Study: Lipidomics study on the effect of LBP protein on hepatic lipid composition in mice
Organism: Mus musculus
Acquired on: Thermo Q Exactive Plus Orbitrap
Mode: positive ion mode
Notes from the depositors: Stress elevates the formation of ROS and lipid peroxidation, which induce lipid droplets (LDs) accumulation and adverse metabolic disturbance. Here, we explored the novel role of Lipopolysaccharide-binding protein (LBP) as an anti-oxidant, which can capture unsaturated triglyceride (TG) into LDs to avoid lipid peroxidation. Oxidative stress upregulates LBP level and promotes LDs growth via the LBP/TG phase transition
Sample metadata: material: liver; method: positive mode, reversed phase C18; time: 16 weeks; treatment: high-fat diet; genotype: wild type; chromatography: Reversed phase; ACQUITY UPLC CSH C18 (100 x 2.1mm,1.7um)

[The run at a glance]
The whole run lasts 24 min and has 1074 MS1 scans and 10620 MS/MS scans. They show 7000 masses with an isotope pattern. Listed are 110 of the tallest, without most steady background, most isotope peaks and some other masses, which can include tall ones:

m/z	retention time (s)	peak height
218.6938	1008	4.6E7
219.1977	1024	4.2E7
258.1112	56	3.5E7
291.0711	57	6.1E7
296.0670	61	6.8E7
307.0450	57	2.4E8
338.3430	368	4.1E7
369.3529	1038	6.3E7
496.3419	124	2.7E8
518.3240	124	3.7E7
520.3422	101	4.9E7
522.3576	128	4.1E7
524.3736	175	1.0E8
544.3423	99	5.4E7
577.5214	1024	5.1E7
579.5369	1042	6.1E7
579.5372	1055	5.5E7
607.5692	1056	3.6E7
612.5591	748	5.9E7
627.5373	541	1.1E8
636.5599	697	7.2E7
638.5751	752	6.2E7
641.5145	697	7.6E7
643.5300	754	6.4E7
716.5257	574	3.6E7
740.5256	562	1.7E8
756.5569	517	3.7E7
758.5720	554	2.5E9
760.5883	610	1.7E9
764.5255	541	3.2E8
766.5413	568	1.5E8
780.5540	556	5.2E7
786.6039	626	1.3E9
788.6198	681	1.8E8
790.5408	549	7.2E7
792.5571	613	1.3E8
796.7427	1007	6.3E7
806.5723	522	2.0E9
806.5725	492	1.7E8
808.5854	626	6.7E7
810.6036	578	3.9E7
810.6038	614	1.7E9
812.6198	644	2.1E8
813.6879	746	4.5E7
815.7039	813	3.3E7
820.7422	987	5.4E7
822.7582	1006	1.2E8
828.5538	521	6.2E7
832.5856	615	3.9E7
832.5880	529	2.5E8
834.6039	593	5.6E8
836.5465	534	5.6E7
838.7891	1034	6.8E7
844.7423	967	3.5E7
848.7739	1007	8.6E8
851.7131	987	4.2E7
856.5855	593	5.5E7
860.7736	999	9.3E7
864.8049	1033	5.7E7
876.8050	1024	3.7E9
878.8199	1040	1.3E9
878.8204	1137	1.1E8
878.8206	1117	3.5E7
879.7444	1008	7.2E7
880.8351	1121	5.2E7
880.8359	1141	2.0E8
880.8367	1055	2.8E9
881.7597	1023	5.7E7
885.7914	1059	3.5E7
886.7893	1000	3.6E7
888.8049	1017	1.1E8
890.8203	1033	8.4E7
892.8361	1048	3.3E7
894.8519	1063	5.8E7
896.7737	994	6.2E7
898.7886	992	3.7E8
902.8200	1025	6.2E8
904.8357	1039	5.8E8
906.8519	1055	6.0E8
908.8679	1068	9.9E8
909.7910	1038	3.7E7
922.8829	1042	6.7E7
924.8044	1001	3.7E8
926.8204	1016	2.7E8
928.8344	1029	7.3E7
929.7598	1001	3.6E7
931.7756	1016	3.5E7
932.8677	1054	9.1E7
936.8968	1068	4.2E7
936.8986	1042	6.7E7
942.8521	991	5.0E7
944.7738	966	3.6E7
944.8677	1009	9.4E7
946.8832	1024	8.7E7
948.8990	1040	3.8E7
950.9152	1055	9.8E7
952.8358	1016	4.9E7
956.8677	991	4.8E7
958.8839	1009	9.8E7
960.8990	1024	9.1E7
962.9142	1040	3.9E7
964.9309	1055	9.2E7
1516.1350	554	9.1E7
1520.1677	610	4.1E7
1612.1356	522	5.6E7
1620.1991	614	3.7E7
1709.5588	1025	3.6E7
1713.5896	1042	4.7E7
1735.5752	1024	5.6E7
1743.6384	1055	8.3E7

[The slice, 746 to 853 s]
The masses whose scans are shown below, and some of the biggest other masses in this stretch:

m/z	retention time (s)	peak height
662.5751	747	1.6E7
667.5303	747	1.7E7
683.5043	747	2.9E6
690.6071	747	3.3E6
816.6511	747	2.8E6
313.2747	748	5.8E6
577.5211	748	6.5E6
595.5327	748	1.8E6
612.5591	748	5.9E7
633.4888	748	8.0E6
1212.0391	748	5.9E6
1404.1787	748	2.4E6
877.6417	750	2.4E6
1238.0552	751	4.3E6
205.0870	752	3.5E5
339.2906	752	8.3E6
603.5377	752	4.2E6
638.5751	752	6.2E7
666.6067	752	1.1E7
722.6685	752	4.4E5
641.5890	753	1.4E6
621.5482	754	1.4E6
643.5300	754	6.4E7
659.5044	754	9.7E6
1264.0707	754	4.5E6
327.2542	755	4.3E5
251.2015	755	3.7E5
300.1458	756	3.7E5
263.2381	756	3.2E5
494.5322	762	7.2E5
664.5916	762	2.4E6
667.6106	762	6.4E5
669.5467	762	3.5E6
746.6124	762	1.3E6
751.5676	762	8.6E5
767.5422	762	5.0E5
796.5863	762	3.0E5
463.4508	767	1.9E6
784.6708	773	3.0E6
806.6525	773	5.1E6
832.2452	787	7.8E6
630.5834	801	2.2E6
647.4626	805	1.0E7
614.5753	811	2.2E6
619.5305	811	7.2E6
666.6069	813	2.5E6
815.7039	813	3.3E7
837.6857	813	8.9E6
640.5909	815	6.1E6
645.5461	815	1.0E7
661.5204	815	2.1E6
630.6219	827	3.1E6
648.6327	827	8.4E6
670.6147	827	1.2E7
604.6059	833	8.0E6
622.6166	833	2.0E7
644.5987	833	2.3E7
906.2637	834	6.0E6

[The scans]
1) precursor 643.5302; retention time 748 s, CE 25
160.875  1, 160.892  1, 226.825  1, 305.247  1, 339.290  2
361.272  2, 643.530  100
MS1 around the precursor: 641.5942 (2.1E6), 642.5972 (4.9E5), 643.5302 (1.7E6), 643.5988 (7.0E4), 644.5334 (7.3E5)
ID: Ion formula probably C39H72NaO5+. This scan alone may not settle the call.

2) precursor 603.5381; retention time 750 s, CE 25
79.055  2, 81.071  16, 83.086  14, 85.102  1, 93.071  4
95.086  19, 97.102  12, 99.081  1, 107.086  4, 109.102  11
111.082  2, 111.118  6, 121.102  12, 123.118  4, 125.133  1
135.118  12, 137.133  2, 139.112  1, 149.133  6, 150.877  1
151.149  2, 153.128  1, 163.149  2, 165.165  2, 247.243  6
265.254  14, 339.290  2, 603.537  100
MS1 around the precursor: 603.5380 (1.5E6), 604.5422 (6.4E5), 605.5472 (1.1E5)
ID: The ion is C39H71O4+. (p = 1.00). Likely class: Glycerolipids.
Peak formulas, by exact mass:
79.055 = C6H7+
81.071 = C6H9+
83.086 = C6H11+
85.102 = C6H13+
93.071 = C7H9+
95.086 = C7H11+
97.102 = C7H13+
99.081 = C6H11O+
107.086 = C8H11+
109.102 = C8H13+
111.082 = C7H11O+
111.118 = C8H15+
121.102 = C9H13+
123.118 = C9H15+
125.133 = C9H17+
135.118 = C10H15+
137.133 = C10H17+
139.112 = C9H15O+
149.133 = C11H17+
151.149 = C11H19+
153.128 = C10H17O+
163.149 = C12H19+
165.165 = C12H21+
603.537 = C39H71O4+ precursor

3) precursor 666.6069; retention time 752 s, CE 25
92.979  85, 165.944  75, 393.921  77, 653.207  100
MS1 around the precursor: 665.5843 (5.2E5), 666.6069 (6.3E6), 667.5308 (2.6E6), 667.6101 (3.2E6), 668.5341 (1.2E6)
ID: Reads as inorganic or metal-containing ion. (p = 0.65)

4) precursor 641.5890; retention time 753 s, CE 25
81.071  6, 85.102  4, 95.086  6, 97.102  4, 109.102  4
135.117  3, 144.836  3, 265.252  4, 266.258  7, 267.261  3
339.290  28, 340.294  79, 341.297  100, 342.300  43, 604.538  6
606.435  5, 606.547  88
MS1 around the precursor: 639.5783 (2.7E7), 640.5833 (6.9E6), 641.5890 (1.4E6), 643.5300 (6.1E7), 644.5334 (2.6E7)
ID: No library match. No confident formula. Small ions: 95.086 C7H11+, 81.071 C6H9+.

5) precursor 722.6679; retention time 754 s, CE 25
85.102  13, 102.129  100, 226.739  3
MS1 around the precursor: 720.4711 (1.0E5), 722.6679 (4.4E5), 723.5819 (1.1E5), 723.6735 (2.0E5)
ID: Ion formula probably C45H88NO5+. (p = 0.55).
Peak formulas, by exact mass:
85.102 = C6H13+
102.129 = C6H16N+

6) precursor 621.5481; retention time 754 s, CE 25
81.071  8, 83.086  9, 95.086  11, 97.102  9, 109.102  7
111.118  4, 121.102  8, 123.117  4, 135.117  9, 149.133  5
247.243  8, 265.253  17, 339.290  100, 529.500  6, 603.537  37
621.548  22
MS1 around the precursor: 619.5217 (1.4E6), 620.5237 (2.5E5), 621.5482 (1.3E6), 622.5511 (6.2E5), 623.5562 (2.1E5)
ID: Comes out with scan 1, and the two masses fit one molecule, C39H72O5, as [M+Na]+ there and [M+H]+ here. The ion is then C39H73O5+.

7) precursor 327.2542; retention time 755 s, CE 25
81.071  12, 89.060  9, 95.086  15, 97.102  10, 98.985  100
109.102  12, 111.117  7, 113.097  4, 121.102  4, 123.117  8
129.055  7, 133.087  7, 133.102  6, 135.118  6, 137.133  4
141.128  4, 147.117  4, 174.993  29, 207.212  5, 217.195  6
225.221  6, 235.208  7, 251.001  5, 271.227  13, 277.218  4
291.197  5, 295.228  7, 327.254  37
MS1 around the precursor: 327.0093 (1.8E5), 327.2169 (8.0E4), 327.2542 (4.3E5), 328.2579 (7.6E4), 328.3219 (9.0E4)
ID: The ion is C19H35O4+. This scan alone may not settle the call.

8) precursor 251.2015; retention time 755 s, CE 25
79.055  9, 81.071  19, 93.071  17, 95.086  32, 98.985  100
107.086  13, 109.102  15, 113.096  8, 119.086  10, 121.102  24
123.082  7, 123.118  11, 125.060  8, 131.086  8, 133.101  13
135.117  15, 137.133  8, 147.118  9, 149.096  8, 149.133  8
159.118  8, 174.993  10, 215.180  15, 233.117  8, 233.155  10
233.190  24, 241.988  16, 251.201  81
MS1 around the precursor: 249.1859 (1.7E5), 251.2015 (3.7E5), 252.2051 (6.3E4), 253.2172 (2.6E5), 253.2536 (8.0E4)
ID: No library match. No confident formula. Neutral losses: 2 H2O to 215.180. Small ions: 147.118 C11H15+, 137.133 C10H17+, 135.117 C10H15+, 125.060 C7H9O2+, 123.118 C9H15+, 123.082 C8H11O+, 121.102 C9H13+, 119.086 C9H11+, 109.102 C8H13+, 107.086 C8H11+, 95.086 C7H11+, 93.071 C7H9+, 81.071 C6H9+, 79.055 C6H7+.

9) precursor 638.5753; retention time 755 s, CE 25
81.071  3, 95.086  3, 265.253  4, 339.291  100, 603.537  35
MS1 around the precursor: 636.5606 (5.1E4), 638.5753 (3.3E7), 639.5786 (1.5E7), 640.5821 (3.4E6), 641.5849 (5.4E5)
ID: Elutes with scan 1, and the two masses fit one molecule, C39H72O5, as [M+Na]+ there and [M+NH4]+ here. Level 3: DG 18:1_18:1 | C39H72O5 | [M+NH4]+.

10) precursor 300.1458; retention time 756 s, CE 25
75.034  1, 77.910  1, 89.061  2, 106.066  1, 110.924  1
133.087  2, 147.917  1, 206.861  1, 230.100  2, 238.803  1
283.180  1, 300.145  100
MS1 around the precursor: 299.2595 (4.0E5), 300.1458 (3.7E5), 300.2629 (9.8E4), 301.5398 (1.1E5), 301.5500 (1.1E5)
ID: Ion formula probably C14H22NO6+. This spectrum alone may not be enough to confirm it.

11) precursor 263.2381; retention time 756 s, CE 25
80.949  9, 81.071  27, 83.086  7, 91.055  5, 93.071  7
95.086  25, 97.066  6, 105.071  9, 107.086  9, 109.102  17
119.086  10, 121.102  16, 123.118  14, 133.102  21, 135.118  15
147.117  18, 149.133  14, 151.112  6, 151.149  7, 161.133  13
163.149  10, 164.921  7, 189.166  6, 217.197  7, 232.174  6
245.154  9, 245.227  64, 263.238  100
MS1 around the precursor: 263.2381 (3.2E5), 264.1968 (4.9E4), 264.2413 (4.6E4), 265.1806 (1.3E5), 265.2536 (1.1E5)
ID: The ion is C18H31O+. (p = 1.00). Likely class: Fatty Acyls.
Peak formulas, by exact mass:
81.071 = C6H9+
83.086 = C6H11+
91.055 = C7H7+
93.071 = C7H9+
95.086 = C7H11+
97.066 = C6H9O+
105.071 = C8H9+
107.086 = C8H11+
109.102 = C8H13+
119.086 = C9H11+
121.102 = C9H13+
123.118 = C9H15+
133.102 = C10H13+
135.118 = C10H15+
147.117 = C11H15+
149.133 = C11H17+
151.149 = C11H19+
161.133 = C12H17+
163.149 = C12H19+
189.166 = C14H21+ (loss of C4H10O)
217.197 = C16H25+ (loss of C2H6O)
263.238 = C18H31O+ precursor

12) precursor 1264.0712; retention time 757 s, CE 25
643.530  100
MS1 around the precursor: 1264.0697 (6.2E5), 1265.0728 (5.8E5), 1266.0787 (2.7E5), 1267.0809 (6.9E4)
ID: Comes out with scan 9, and the two masses fit one molecule, C39H72O5, as [M+NH4]+ there and [2M+Na]+ here. The ion is then C78H144NaO10+.

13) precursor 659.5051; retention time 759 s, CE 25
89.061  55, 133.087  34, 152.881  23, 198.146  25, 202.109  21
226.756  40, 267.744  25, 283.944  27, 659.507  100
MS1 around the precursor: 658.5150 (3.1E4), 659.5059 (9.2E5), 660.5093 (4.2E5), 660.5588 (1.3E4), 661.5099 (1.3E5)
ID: Appears at about the same time as scan 9, and together they fit one molecule, C39H72O5, as [M+NH4]+ there and [M+K]+ here. So this ion is probably C39H72KO5+.

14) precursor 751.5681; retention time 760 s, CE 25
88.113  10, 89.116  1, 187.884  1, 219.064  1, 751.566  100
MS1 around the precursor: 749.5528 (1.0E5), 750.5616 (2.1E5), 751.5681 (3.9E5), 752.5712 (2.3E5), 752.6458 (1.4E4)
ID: Ion formula probably C49H76NaO4+. This ion alone may not settle the call.

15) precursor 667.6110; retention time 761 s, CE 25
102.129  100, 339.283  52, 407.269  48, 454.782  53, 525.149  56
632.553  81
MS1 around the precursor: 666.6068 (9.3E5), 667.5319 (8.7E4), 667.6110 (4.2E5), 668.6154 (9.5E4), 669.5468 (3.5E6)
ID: Ion formula probably C41H80NO5+. What was isolated is the M+1 isotope of that ion.

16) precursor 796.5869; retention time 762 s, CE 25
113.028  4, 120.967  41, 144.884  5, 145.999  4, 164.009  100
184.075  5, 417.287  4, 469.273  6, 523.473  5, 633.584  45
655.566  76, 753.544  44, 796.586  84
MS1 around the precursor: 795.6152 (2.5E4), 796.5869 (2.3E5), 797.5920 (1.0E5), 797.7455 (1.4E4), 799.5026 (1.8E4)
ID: Ion formula probably C43H84NNaO8P+.

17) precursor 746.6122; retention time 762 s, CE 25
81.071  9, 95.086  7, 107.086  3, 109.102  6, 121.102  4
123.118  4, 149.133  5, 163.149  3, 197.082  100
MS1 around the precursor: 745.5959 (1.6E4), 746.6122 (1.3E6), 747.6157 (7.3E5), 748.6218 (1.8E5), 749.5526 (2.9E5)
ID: [M+NH4]+ of C49H76O4; a weak lead is ubiquinol-8, COc1c(O)c(C)c(CC=C(C)CCC=C(C)CCC=C(C)CCC=C(C)CCC=C(C)CCC=C(C)CCC=C(C)CCC=C(C)C)c(O)c1OC or something close to it. (p = 0.52). Likely class: Prenol lipids.
Peak formulas, by exact mass:
81.071 = C6H9+
95.086 = C7H11+
109.102 = C8H13+
121.102 = C9H13+
149.133 = C11H17+
197.082 = C10H13O4+
Ranked candidates for C49H76O4 [M+NH4]+:
ubiquinol-8, COc1c(O)c(C)c(CC=C(C)CCC=C(C)CCC=C(C)CCC=C(C)CCC=C(C)CCC=C(C)CCC=C(C)CCC=C(C)C)c(O)c1OC (0.50)
other (0.50)

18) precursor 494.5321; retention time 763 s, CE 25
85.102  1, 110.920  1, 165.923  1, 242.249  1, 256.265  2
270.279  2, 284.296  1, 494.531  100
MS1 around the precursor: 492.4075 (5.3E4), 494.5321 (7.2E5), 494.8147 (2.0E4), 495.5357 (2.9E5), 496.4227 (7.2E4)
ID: Ion formula probably C33H68NO+. (p = 0.88).
Peak formulas, by exact mass:
85.102 = C6H13+
242.249 = C15H32NO+
256.265 = C16H34NO+
284.296 = C18H38NO+
494.531 = C33H68NO+ precursor

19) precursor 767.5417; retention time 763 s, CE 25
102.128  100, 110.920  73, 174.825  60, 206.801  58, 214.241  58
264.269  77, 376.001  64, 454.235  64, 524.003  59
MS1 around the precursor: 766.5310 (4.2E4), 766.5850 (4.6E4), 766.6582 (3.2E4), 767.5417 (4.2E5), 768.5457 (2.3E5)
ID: Ion formula probably C49H76KO4+. This ion alone may not settle the call. Much of the strong signal is not assigned to this ion.

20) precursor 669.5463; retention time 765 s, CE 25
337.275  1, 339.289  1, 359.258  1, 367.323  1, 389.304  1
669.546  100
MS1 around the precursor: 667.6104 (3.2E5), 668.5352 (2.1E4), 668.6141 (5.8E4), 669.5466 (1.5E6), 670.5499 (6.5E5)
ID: Ion formula probably C41H74NaO5+.
Peak formulas, by exact mass:
339.289 = C19H40NaO3+
359.258 = C21H36NaO3+
669.546 = C41H74NaO5+ precursor

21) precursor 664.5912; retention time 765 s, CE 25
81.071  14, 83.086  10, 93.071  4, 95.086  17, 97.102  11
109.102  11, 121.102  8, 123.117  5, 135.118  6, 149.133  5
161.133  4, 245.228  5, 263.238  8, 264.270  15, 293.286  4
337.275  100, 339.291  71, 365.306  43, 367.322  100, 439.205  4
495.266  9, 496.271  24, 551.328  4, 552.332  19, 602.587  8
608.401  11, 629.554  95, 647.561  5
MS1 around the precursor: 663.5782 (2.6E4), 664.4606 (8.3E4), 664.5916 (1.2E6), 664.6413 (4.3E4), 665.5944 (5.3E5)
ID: Fragments are those of a diacylglycerol. Mass fits DG 38:3, C41H74O5, as [M+NH4]+. Only the total of carbons and double bonds is known.
Peak formulas, by exact mass:
81.071 = C6H9+
83.086 = C6H11+
93.071 = C7H9+
95.086 = C7H11+
97.102 = C7H13+
109.102 = C8H13+
121.102 = C9H13+
123.117 = C9H15+
135.118 = C10H15+
149.133 = C11H17+
245.228 = C18H29+
629.554 = C41H73O4+ (loss of H2O + NH3)

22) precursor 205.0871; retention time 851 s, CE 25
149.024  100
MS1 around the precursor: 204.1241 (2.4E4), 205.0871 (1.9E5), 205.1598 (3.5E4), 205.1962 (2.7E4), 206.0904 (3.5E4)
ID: The ion is C12H13O3+. (p = 0.92).
Peak formulas, by exact mass:
149.024 = C8H5O3+ (loss of C4H8)
Ranked candidates for C12H14O4 [M+H-H2O]+:
Diethyl phthalate, CCOC(=O)c1ccccc1C(=O)OCC (0.27)
Monobutyl phthalate, CCCCOC(=O)c1ccccc1C(=O)O (0.03)
other (0.70)

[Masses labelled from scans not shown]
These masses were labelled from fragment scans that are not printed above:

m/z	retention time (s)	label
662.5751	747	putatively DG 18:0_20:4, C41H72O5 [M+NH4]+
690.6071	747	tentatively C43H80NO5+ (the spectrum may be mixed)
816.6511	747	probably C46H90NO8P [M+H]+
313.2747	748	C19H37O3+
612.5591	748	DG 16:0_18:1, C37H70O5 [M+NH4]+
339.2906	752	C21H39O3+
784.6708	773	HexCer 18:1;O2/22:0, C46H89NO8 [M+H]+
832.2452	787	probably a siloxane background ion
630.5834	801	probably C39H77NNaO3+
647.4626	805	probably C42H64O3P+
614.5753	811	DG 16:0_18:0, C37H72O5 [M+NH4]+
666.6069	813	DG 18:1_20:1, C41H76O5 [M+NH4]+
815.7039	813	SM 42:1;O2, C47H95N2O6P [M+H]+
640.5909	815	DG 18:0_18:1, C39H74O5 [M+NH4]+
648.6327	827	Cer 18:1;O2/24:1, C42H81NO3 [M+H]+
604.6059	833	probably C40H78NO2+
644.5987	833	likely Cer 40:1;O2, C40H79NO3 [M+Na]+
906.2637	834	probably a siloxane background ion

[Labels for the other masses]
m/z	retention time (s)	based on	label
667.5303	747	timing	probably [M+Na]+ of the molecule that gives 662.5751 (putatively DG 18:0_20:4)
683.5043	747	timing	probably [M+K]+ of the molecule that gives 662.5751 (putatively DG 18:0_20:4)
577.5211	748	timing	probably [M+H-H2O]+ of the molecule that gives 612.5591 (DG 16:0_18:1)
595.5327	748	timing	probably [M+H]+ of the molecule that gives 612.5591 (DG 16:0_18:1)
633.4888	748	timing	probably [M+K]+ of the molecule that gives 612.5591 (DG 16:0_18:1)
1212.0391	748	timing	probably [2M+Na]+ of the molecule that gives 612.5591 (DG 16:0_18:1)
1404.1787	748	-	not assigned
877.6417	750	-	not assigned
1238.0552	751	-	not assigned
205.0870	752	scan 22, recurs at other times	C12H13O3+ (perhaps background, or a peak's tail)
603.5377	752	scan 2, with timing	probably [M+H-H2O]+ of the molecule that gives 638.5751 (DG 18:1_18:1)
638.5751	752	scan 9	DG 18:1_18:1, C39H72O5 [M+NH4]+
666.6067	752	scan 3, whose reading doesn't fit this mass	not assigned
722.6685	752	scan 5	tentatively C45H88NO5+
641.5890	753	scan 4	not assigned
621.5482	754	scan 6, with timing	probably [M+H]+ of the molecule that gives 638.5751 (DG 18:1_18:1)
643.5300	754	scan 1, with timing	probably [M+Na]+ of the molecule that gives 638.5751 (DG 18:1_18:1)
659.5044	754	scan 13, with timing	probably [M+K]+ of the molecule that gives 638.5751 (DG 18:1_18:1)
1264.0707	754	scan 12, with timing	probably [2M+Na]+ of the molecule that gives 638.5751 (DG 18:1_18:1)
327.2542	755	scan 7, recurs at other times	probably C19H35O4+ (perhaps background, or a peak's tail)
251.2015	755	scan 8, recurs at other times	not assigned (perhaps background, or a peak's tail)
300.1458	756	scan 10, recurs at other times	tentatively C14H22NO6+ (perhaps background, or a peak's tail)
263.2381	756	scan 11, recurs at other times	C18H31O+ (perhaps background, or a peak's tail)
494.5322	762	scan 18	tentatively C33H68NO+
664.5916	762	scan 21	DG 38:3, C41H74O5 [M+NH4]+
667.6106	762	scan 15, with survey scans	probably an isotope peak of 666.6069
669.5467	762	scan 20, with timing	probably [M+Na]+ of the molecule that gives 664.5916 (DG 38:3)
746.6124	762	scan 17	tentatively ubiquinol-8 or an isomer, C49H76O4 [M+NH4]+
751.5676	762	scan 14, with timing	probably [M+Na]+ of the molecule that gives 746.6124 (tentatively ubiquinol-8 or an isomer)
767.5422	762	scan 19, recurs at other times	tentatively C49H76KO4+ (the spectrum may be mixed) (perhaps background, or a peak's tail)
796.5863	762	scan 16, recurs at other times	tentatively C43H84NNaO8P+ (perhaps background, or a peak's tail)
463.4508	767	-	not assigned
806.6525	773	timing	probably [M+Na]+ of the molecule that gives 784.6708 (HexCer 18:1;O2/22:0)
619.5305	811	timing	probably [M+Na]+ of the molecule that gives 614.5753 (DG 16:0_18:0)
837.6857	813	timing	probably [M+Na]+ of the molecule that gives 815.7039 (SM 42:1;O2)
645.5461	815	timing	probably [M+Na]+ of the molecule that gives 640.5909 (DG 18:0_18:1)
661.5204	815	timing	probably [M+K]+ of the molecule that gives 640.5909 (DG 18:0_18:1)
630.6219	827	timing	probably [M+H-H2O]+ of the molecule that gives 648.6327 (Cer 18:1;O2/24:1)
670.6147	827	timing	probably [M+Na]+ of the molecule that gives 648.6327 (Cer 18:1;O2/24:1)
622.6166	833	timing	probably [M+H]+ of the molecule that gives 644.5987 (likely Cer 40:1;O2)

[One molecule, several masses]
- At 747 s, 3 masses probably come from one molecule, putatively DG 18:0_20:4 (C41H72O5): 662.5751 [M+NH4]+, 667.5303 [M+Na]+ and 683.5043 [M+K]+.
- At 748 s, 5 masses probably come from one molecule, DG 16:0_18:1 (C37H70O5): 612.5591 [M+NH4]+, 595.5327 [M+H]+, 633.4888 [M+K]+, 577.5211 [M+H-H2O]+ and 1212.0391 [2M+Na]+.
- At 752 s, 6 masses probably come from one molecule, DG 18:1_18:1 (C39H72O5): 638.5751 [M+NH4]+, 621.5482 [M+H]+, 643.5300 [M+Na]+, 659.5044 [M+K]+, 603.5377 [M+H-H2O]+ and 1264.0707 [2M+Na]+.
- At 762 s, 2 masses probably come from one molecule, DG 38:3 (C41H74O5): 664.5916 [M+NH4]+ and 669.5467 [M+Na]+.
- At 762 s, 2 masses probably come from one molecule, tentatively ubiquinol-8 or an isomer (C49H76O4): 746.6124 [M+NH4]+ and 751.5676 [M+Na]+.
- At 773 s, 2 masses probably come from one molecule, HexCer 18:1;O2/22:0 (C46H89NO8): 784.6708 [M+H]+ and 806.6525 [M+Na]+.
- At 811 s, 2 masses probably come from one molecule, DG 16:0_18:0 (C37H72O5): 614.5753 [M+NH4]+ and 619.5305 [M+Na]+.
- At 813 s, 2 masses probably come from one molecule, SM 42:1;O2 (C47H95N2O6P): 815.7039 [M+H]+ and 837.6857 [M+Na]+.
- At 815 s, 3 masses probably come from one molecule, DG 18:0_18:1 (C39H74O5): 640.5909 [M+NH4]+, 645.5461 [M+Na]+ and 661.5204 [M+K]+.
- At 827 s, 3 masses probably come from one molecule, Cer 18:1;O2/24:1 (C42H81NO3): 648.6327 [M+H]+, 670.6147 [M+Na]+ and 630.6219 [M+H-H2O]+.
- At 833 s, 2 masses probably come from one molecule, likely Cer 40:1;O2 (C40H79NO3): 644.5987 [M+Na]+ and 622.6166 [M+H]+.